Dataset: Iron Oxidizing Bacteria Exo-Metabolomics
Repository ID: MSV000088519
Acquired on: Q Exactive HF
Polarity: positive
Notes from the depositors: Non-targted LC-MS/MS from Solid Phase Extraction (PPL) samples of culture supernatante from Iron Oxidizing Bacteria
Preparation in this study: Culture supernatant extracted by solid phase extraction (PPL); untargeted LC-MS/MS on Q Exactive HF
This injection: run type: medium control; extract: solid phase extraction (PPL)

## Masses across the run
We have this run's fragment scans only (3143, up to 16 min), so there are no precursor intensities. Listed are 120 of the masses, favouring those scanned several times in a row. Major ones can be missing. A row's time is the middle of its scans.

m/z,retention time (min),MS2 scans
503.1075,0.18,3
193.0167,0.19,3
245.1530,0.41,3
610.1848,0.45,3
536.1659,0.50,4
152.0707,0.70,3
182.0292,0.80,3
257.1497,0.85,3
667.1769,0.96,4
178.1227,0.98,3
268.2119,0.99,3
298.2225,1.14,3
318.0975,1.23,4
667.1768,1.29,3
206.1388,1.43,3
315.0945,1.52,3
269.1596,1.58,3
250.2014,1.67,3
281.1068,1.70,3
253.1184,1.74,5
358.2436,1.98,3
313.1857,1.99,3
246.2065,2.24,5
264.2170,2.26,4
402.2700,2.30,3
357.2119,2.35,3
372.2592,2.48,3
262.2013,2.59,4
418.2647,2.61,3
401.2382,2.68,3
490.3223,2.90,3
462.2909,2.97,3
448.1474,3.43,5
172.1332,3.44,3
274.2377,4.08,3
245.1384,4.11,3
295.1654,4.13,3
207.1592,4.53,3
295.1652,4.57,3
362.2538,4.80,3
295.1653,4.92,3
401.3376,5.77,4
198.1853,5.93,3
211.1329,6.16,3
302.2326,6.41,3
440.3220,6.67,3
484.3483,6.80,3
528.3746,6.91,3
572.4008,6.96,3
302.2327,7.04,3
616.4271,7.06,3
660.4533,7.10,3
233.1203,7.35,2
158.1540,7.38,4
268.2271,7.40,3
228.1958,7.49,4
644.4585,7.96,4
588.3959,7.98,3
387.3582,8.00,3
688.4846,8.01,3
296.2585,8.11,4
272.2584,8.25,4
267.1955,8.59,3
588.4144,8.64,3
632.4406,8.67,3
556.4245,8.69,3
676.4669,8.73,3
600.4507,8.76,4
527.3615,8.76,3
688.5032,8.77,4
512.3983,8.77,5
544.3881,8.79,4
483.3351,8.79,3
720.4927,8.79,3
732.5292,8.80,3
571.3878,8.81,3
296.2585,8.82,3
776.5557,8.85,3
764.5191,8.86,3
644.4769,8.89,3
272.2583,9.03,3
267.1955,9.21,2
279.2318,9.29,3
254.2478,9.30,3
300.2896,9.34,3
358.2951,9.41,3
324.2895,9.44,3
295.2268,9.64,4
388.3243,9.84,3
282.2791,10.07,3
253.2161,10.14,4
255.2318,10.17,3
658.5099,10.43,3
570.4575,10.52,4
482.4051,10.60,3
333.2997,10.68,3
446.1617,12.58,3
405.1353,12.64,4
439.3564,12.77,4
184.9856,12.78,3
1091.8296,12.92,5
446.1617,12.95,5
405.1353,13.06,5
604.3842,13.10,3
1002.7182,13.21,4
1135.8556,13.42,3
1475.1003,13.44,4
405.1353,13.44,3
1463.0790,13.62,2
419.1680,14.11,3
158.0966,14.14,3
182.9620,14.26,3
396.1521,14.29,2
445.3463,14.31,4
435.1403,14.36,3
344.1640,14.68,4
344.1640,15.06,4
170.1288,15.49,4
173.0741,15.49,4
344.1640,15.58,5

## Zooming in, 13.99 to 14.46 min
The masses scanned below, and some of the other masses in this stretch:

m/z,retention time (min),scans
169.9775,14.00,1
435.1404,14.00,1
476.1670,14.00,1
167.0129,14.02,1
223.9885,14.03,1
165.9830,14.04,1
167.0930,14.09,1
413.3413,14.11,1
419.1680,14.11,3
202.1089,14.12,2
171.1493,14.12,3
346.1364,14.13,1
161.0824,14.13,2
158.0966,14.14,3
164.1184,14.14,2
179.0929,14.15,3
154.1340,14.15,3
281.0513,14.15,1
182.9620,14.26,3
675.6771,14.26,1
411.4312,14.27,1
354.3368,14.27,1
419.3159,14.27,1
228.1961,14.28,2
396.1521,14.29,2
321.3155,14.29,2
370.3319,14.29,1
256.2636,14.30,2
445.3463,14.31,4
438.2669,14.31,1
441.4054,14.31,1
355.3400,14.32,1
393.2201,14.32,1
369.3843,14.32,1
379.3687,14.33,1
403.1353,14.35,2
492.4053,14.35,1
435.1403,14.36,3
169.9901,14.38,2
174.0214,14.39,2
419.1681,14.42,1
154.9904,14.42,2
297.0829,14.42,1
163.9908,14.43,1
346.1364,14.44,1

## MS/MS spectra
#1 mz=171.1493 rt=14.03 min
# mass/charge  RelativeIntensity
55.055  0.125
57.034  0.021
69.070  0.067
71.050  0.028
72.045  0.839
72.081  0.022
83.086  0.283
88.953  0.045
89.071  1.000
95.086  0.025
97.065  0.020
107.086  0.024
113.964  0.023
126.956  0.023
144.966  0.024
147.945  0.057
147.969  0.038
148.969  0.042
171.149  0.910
Tentatively 3-Cyclohexyl-1,1-dimethylurea, CN(C)C(=O)NC1CCCCC1 (C9H18N2O, [M+H]+). Estimated probability 0.54.
Fragment ions:
- 55.055: C4H7+
- 69.070: C5H9+
- 72.045: C3H6NO+ (loss of C6H13N)
- 83.086: C6H11+ (loss of C3H8N2O)
- 89.071: C3H9N2O+ (loss of C6H10)
- 171.149: C9H19N2O+ precursor
Structure candidates for C9H18N2O [M+H]+, most likely first:
- 3-Cyclohexyl-1,1-dimethylurea, CN(C)C(=O)NC1CCCCC1, p=54%
- not listed, p=46%

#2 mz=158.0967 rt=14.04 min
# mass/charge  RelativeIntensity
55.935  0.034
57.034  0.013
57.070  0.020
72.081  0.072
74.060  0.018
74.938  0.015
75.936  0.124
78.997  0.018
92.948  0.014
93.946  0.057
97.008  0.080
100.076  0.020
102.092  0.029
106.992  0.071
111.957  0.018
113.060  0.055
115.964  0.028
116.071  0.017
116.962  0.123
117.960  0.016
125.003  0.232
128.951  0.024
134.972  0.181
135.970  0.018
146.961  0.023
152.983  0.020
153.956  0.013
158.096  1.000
Formula: undetermined. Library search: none.

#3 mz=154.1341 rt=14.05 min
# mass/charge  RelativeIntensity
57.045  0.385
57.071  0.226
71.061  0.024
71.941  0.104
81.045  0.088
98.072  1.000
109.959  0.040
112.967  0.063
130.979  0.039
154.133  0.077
Ion C8H16N3+, likely [M+H]+ of C8H15N3; structure open. Estimated probability 0.93.
Fragment ions:
- 57.045: C2H5N2+ (loss of C6H11N)
- 57.071: C4H9+ (loss of C4H7N3)
- 81.045: C4H5N2+ (loss of C4H11N)
- 98.072: C4H8N3+ (loss of C4H8)
- 154.133: C8H16N3+ precursor

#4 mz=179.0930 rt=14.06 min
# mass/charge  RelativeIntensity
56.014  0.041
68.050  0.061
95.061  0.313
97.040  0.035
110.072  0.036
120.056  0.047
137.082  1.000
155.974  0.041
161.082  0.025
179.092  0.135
Composition C8H11N4O+; not identified further. Estimated probability 1.00.
Fragment ions:
- 56.014: C2H2NO+
- 68.050: C4H6N+
- 95.061: C5H7N2+ (loss of C3H4N2O)
- 120.056: C6H6N3+ (loss of C2H5NO)
- 137.082: C6H9N4+ (loss of C2H2O)
- 179.092: C8H11N4O+ precursor

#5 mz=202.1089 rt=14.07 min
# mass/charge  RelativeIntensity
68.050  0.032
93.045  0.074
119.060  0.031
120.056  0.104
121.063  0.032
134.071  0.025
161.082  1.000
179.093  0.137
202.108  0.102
Composition C10H12N5+; not identified further. Estimated probability 0.99.
Fragment ions:
- 93.045: C5H5N2+
- 120.056: C6H6N3+ (loss of C4H6N2)
- 161.082: C8H9N4+ (loss of C2H3N)
- 202.108: C10H12N5+ precursor

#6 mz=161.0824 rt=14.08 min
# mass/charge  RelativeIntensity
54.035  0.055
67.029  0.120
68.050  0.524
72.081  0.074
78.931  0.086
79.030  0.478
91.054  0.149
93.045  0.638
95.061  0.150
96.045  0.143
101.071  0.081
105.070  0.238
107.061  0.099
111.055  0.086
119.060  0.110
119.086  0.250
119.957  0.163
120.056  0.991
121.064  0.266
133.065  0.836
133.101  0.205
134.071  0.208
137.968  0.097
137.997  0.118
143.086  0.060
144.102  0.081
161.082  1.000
Composition C8H9N4+; not identified further. Estimated probability 1.00.
Fragment ions:
- 54.035: C3H4N+
- 67.029: C3H3N2+ (loss of C5H6N2)
- 68.050: C4H6N+ (loss of C4H3N3)
- 79.030: C4H3N2+ (loss of C4H6N2)
- 93.045: C5H5N2+ (loss of C3H4N2)
- 95.061: C5H7N2+ (loss of C3H2N2)
- 107.061: C6H7N2+ (loss of C2H2N2)
- 119.060: C7H7N2+ (loss of CH2N2)
- 120.056: C6H6N3+ (loss of C2H3N)
- 121.064: C6H7N3+•
- 133.065: C7H7N3+•
- 161.082: C8H9N4+ precursor

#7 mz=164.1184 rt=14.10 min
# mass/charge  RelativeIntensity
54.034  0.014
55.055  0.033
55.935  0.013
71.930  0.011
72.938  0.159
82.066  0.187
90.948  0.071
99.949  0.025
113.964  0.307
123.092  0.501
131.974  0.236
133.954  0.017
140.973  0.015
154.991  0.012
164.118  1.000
Best ion formula, uncertain: C9H14N3+. This spectrum alone may not be enough to confirm it.

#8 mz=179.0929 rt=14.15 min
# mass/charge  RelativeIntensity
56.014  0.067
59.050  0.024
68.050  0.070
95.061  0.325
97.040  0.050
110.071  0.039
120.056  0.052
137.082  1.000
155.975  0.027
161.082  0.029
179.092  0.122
Composition C8H11N4O+; not identified further. Estimated probability 1.00.
Fragment ions:
- 56.014: C2H2NO+
- 68.050: C4H6N+
- 95.061: C5H7N2+ (loss of C3H4N2O)
- 97.040: C4H5N2O+ (loss of C4H6N2)
- 120.056: C6H6N3+ (loss of C2H5NO)
- 137.082: C6H9N4+ (loss of C2H2O)
- 179.092: C8H11N4O+ precursor

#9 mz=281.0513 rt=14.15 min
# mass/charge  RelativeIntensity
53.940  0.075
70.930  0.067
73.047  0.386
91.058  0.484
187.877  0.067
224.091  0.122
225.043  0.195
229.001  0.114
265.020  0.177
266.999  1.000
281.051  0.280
Reads as siloxane background ion. Estimated probability 0.95.

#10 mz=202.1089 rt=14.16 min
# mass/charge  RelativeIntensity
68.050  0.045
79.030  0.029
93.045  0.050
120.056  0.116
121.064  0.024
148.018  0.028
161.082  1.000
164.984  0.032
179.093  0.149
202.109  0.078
Composition C10H12N5+; not identified further. Estimated probability 0.99.
Fragment ions:
- 68.050: C4H6N+
- 93.045: C5H5N2+
- 120.056: C6H6N3+ (loss of C4H6N2)
- 161.082: C8H9N4+ (loss of C2H3N)
- 202.109: C10H12N5+ precursor

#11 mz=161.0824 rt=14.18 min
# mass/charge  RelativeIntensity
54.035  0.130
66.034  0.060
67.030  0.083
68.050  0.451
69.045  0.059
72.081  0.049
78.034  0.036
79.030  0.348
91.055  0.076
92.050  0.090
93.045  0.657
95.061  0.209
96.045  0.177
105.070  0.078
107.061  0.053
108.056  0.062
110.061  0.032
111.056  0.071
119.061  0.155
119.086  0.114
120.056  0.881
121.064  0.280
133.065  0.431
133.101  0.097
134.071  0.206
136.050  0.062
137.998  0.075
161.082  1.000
Composition C8H9N4+; not identified further. Estimated probability 1.00.
Fragment ions:
- 54.035: C3H4N+
- 66.034: C4H4N+ (loss of C4H5N3)
- 67.030: C3H3N2+ (loss of C5H6N2)
- 68.050: C4H6N+ (loss of C4H3N3)
- 69.045: C3H5N2+ (loss of C5H4N2)
- 78.034: C5H4N+ (loss of C3H5N3)
- 79.030: C4H3N2+ (loss of C4H6N2)
- 92.050: C6H6N+ (loss of C2H3N3)
- 93.045: C5H5N2+ (loss of C3H4N2)
- 95.061: C5H7N2+ (loss of C3H2N2)
- 107.061: C6H7N2+ (loss of C2H2N2)
- 108.056: C5H6N3+ (loss of C3H3N)
- 119.061: C7H7N2+ (loss of CH2N2)
- 120.056: C6H6N3+ (loss of C2H3N)
- 121.064: C6H7N3+•
- 133.065: C7H7N3+•
- 134.071: C7H8N3+ (loss of HCN)
- 161.082: C8H9N4+ precursor

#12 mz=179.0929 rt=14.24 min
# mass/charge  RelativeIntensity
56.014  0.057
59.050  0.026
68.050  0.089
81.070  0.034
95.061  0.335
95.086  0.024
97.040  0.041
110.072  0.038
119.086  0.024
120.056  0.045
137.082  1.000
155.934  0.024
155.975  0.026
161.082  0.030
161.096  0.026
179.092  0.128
Composition C8H11N4O+; not identified further. Estimated probability 1.00.
Fragment ions:
- 56.014: C2H2NO+
- 68.050: C4H6N+
- 95.061: C5H7N2+ (loss of C3H4N2O)
- 97.040: C4H5N2O+ (loss of C4H6N2)
- 120.056: C6H6N3+ (loss of C2H5NO)
- 137.082: C6H9N4+ (loss of C2H2O)
- 179.092: C8H11N4O+ precursor

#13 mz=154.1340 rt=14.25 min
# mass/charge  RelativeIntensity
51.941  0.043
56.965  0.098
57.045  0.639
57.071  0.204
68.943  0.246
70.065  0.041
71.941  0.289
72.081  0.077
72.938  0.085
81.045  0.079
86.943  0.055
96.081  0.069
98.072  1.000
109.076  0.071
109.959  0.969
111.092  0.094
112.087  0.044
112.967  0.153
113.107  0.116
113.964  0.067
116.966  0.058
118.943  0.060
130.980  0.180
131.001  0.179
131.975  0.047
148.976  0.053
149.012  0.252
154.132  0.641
Losses from the precursor: C4H8 to 98.072. Fragments with one fitting formula: 113.107 C6H13N2+, 111.092 C6H11N2+, 109.076 C6H9N2+, 98.072 C4H8N3+, 96.081 C6H10N+, 81.045 C4H5N2+, 72.081 C4H10N+, 57.071 C4H9+. Formula: undetermined. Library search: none.

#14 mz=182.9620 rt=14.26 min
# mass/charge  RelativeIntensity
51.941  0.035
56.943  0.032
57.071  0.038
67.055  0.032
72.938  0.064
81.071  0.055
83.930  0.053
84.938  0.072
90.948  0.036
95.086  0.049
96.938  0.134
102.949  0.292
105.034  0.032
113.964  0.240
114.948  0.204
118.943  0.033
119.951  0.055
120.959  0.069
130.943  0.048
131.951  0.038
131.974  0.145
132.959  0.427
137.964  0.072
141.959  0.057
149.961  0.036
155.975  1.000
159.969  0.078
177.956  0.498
Reads as inorganic or metal-containing ion. Estimated probability 0.80.

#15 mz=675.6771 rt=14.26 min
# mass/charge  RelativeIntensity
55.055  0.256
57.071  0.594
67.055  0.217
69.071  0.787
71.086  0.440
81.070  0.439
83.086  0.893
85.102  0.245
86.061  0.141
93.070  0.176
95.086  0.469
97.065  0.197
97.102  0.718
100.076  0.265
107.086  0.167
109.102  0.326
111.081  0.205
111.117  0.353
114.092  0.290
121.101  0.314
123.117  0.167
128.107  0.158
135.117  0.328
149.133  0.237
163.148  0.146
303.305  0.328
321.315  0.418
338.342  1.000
Composition C44H87N2O2+; not identified further. Estimated probability 0.99.
Fragment ions:
- 55.055: C4H7+
- 57.071: C4H9+
- 67.055: C5H7+
- 69.071: C5H9+
- 71.086: C5H11+
- 81.070: C6H9+
- 83.086: C6H11+
- 85.102: C6H13+
- 86.061: C4H8NO+
- 93.070: C7H9+
- 95.086: C7H11+
- 97.065: C6H9O+
- 97.102: C7H13+
- 100.076: C5H10NO+
- 107.086: C8H11+
- 109.102: C8H13+
- 111.081: C7H11O+
- 111.117: C8H15+
- 114.092: C6H12NO+
- 121.101: C9H13+
- 123.117: C9H15+
- 128.107: C7H14NO+
- 135.117: C10H15+
- 149.133: C11H17+
- 163.148: C12H19+

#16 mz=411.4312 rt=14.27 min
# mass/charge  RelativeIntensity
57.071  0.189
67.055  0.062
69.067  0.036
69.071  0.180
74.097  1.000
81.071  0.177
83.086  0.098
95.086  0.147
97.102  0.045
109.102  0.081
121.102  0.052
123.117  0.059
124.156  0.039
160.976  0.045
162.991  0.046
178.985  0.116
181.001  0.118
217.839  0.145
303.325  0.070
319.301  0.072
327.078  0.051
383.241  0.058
Ion C26H55N2O+, likely [M+NH4]+ of C26H51NO; structure open. Estimated probability 0.73.
Fragment ions:
- 57.071: C4H9+
- 67.055: C5H7+
- 69.071: C5H9+
- 74.097: C4H12N+
- 81.071: C6H9+
- 83.086: C6H11+
- 95.086: C7H11+
- 97.102: C7H13+
- 109.102: C8H13+
- 121.102: C9H13+
- 123.117: C9H15+

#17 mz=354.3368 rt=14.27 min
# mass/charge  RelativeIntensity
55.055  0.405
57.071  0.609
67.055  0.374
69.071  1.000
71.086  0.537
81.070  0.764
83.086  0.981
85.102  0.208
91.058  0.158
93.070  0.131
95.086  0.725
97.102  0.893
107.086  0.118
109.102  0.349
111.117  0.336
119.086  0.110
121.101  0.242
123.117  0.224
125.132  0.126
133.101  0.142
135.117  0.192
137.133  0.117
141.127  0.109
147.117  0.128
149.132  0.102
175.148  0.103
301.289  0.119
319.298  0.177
Composition C22H44NO2+; not identified further. Estimated probability 1.00. Likely class: Fatty Acyls.
Fragment ions:
- 55.055: C4H7+
- 57.071: C4H9+
- 67.055: C5H7+
- 69.071: C5H9+
- 71.086: C5H11+
- 81.070: C6H9+
- 83.086: C6H11+
- 85.102: C6H13+
- 93.070: C7H9+
- 95.086: C7H11+
- 97.102: C7H13+
- 107.086: C8H11+
- 109.102: C8H13+
- 111.117: C8H15+
- 119.086: C9H11+
- 121.101: C9H13+
- 123.117: C9H15+
- 125.132: C9H17+
- 133.101: C10H13+
- 135.117: C10H15+
- 137.133: C10H17+
- 141.127: C9H17O+
- 147.117: C11H15+
- 149.132: C11H17+
- 175.148: C13H19+

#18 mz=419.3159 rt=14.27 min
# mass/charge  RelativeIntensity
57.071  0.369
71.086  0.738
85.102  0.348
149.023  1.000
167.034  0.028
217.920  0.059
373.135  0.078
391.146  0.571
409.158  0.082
Ion C26H43O4+, likely [M+H]+ of C26H42O4; structure open. Estimated probability 0.95. Likely class: Benzene and substituted derivatives.
Fragment ions:
- 57.071: C4H9+
- 71.086: C5H11+
- 85.102: C6H13+
- 149.023: C8H5O3+

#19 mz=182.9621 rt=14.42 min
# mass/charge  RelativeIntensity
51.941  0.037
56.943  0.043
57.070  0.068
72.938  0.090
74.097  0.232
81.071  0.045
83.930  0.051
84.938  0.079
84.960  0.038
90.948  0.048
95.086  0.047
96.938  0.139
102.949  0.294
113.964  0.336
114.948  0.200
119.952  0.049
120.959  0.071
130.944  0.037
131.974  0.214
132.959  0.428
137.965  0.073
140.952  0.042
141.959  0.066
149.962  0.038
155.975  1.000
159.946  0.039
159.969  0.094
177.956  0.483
Reads as inorganic or metal-containing ion. Estimated probability 0.80.

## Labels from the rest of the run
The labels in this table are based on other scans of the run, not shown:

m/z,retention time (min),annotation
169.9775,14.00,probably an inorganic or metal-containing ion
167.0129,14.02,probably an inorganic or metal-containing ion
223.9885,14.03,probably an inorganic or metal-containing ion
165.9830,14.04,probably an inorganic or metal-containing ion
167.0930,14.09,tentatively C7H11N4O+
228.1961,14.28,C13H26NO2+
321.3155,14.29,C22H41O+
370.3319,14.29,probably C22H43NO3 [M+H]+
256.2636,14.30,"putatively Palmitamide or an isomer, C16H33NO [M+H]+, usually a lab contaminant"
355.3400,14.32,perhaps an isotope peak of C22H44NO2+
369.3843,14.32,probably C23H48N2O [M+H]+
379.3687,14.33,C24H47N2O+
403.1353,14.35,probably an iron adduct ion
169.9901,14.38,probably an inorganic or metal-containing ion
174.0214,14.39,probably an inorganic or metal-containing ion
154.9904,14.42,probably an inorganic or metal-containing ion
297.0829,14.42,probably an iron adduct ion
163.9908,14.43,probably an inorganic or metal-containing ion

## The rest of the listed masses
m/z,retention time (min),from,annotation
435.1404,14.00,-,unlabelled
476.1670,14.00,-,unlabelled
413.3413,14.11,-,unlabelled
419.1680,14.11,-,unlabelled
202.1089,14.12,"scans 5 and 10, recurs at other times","C10H12N5+ (perhaps background, or a peak's tail)"
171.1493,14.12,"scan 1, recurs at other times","tentatively 3-Cyclohexyl-1,1-dimethylurea, C9H18N2O [M+H]+ (perhaps background, or a peak's tail)"
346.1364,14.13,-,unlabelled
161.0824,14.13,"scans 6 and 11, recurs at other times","C8H9N4+ (perhaps background, or a peak's tail)"
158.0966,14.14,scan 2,unlabelled
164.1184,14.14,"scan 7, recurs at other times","tentatively C9H14N3+ (perhaps background, or a peak's tail)"
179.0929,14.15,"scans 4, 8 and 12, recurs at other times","C8H11N4O+ (perhaps background, or a peak's tail)"
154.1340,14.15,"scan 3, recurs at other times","probably C8H15N3 [M+H]+ (perhaps background, or a peak's tail)"
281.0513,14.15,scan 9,probably a siloxane background ion
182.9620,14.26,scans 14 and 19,probably an inorganic or metal-containing ion
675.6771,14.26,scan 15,C44H87N2O2+
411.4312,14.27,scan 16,probably C26H51NO [M+NH4]+
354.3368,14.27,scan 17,C22H44NO2+
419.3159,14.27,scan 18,probably C26H42O4 [M+H]+
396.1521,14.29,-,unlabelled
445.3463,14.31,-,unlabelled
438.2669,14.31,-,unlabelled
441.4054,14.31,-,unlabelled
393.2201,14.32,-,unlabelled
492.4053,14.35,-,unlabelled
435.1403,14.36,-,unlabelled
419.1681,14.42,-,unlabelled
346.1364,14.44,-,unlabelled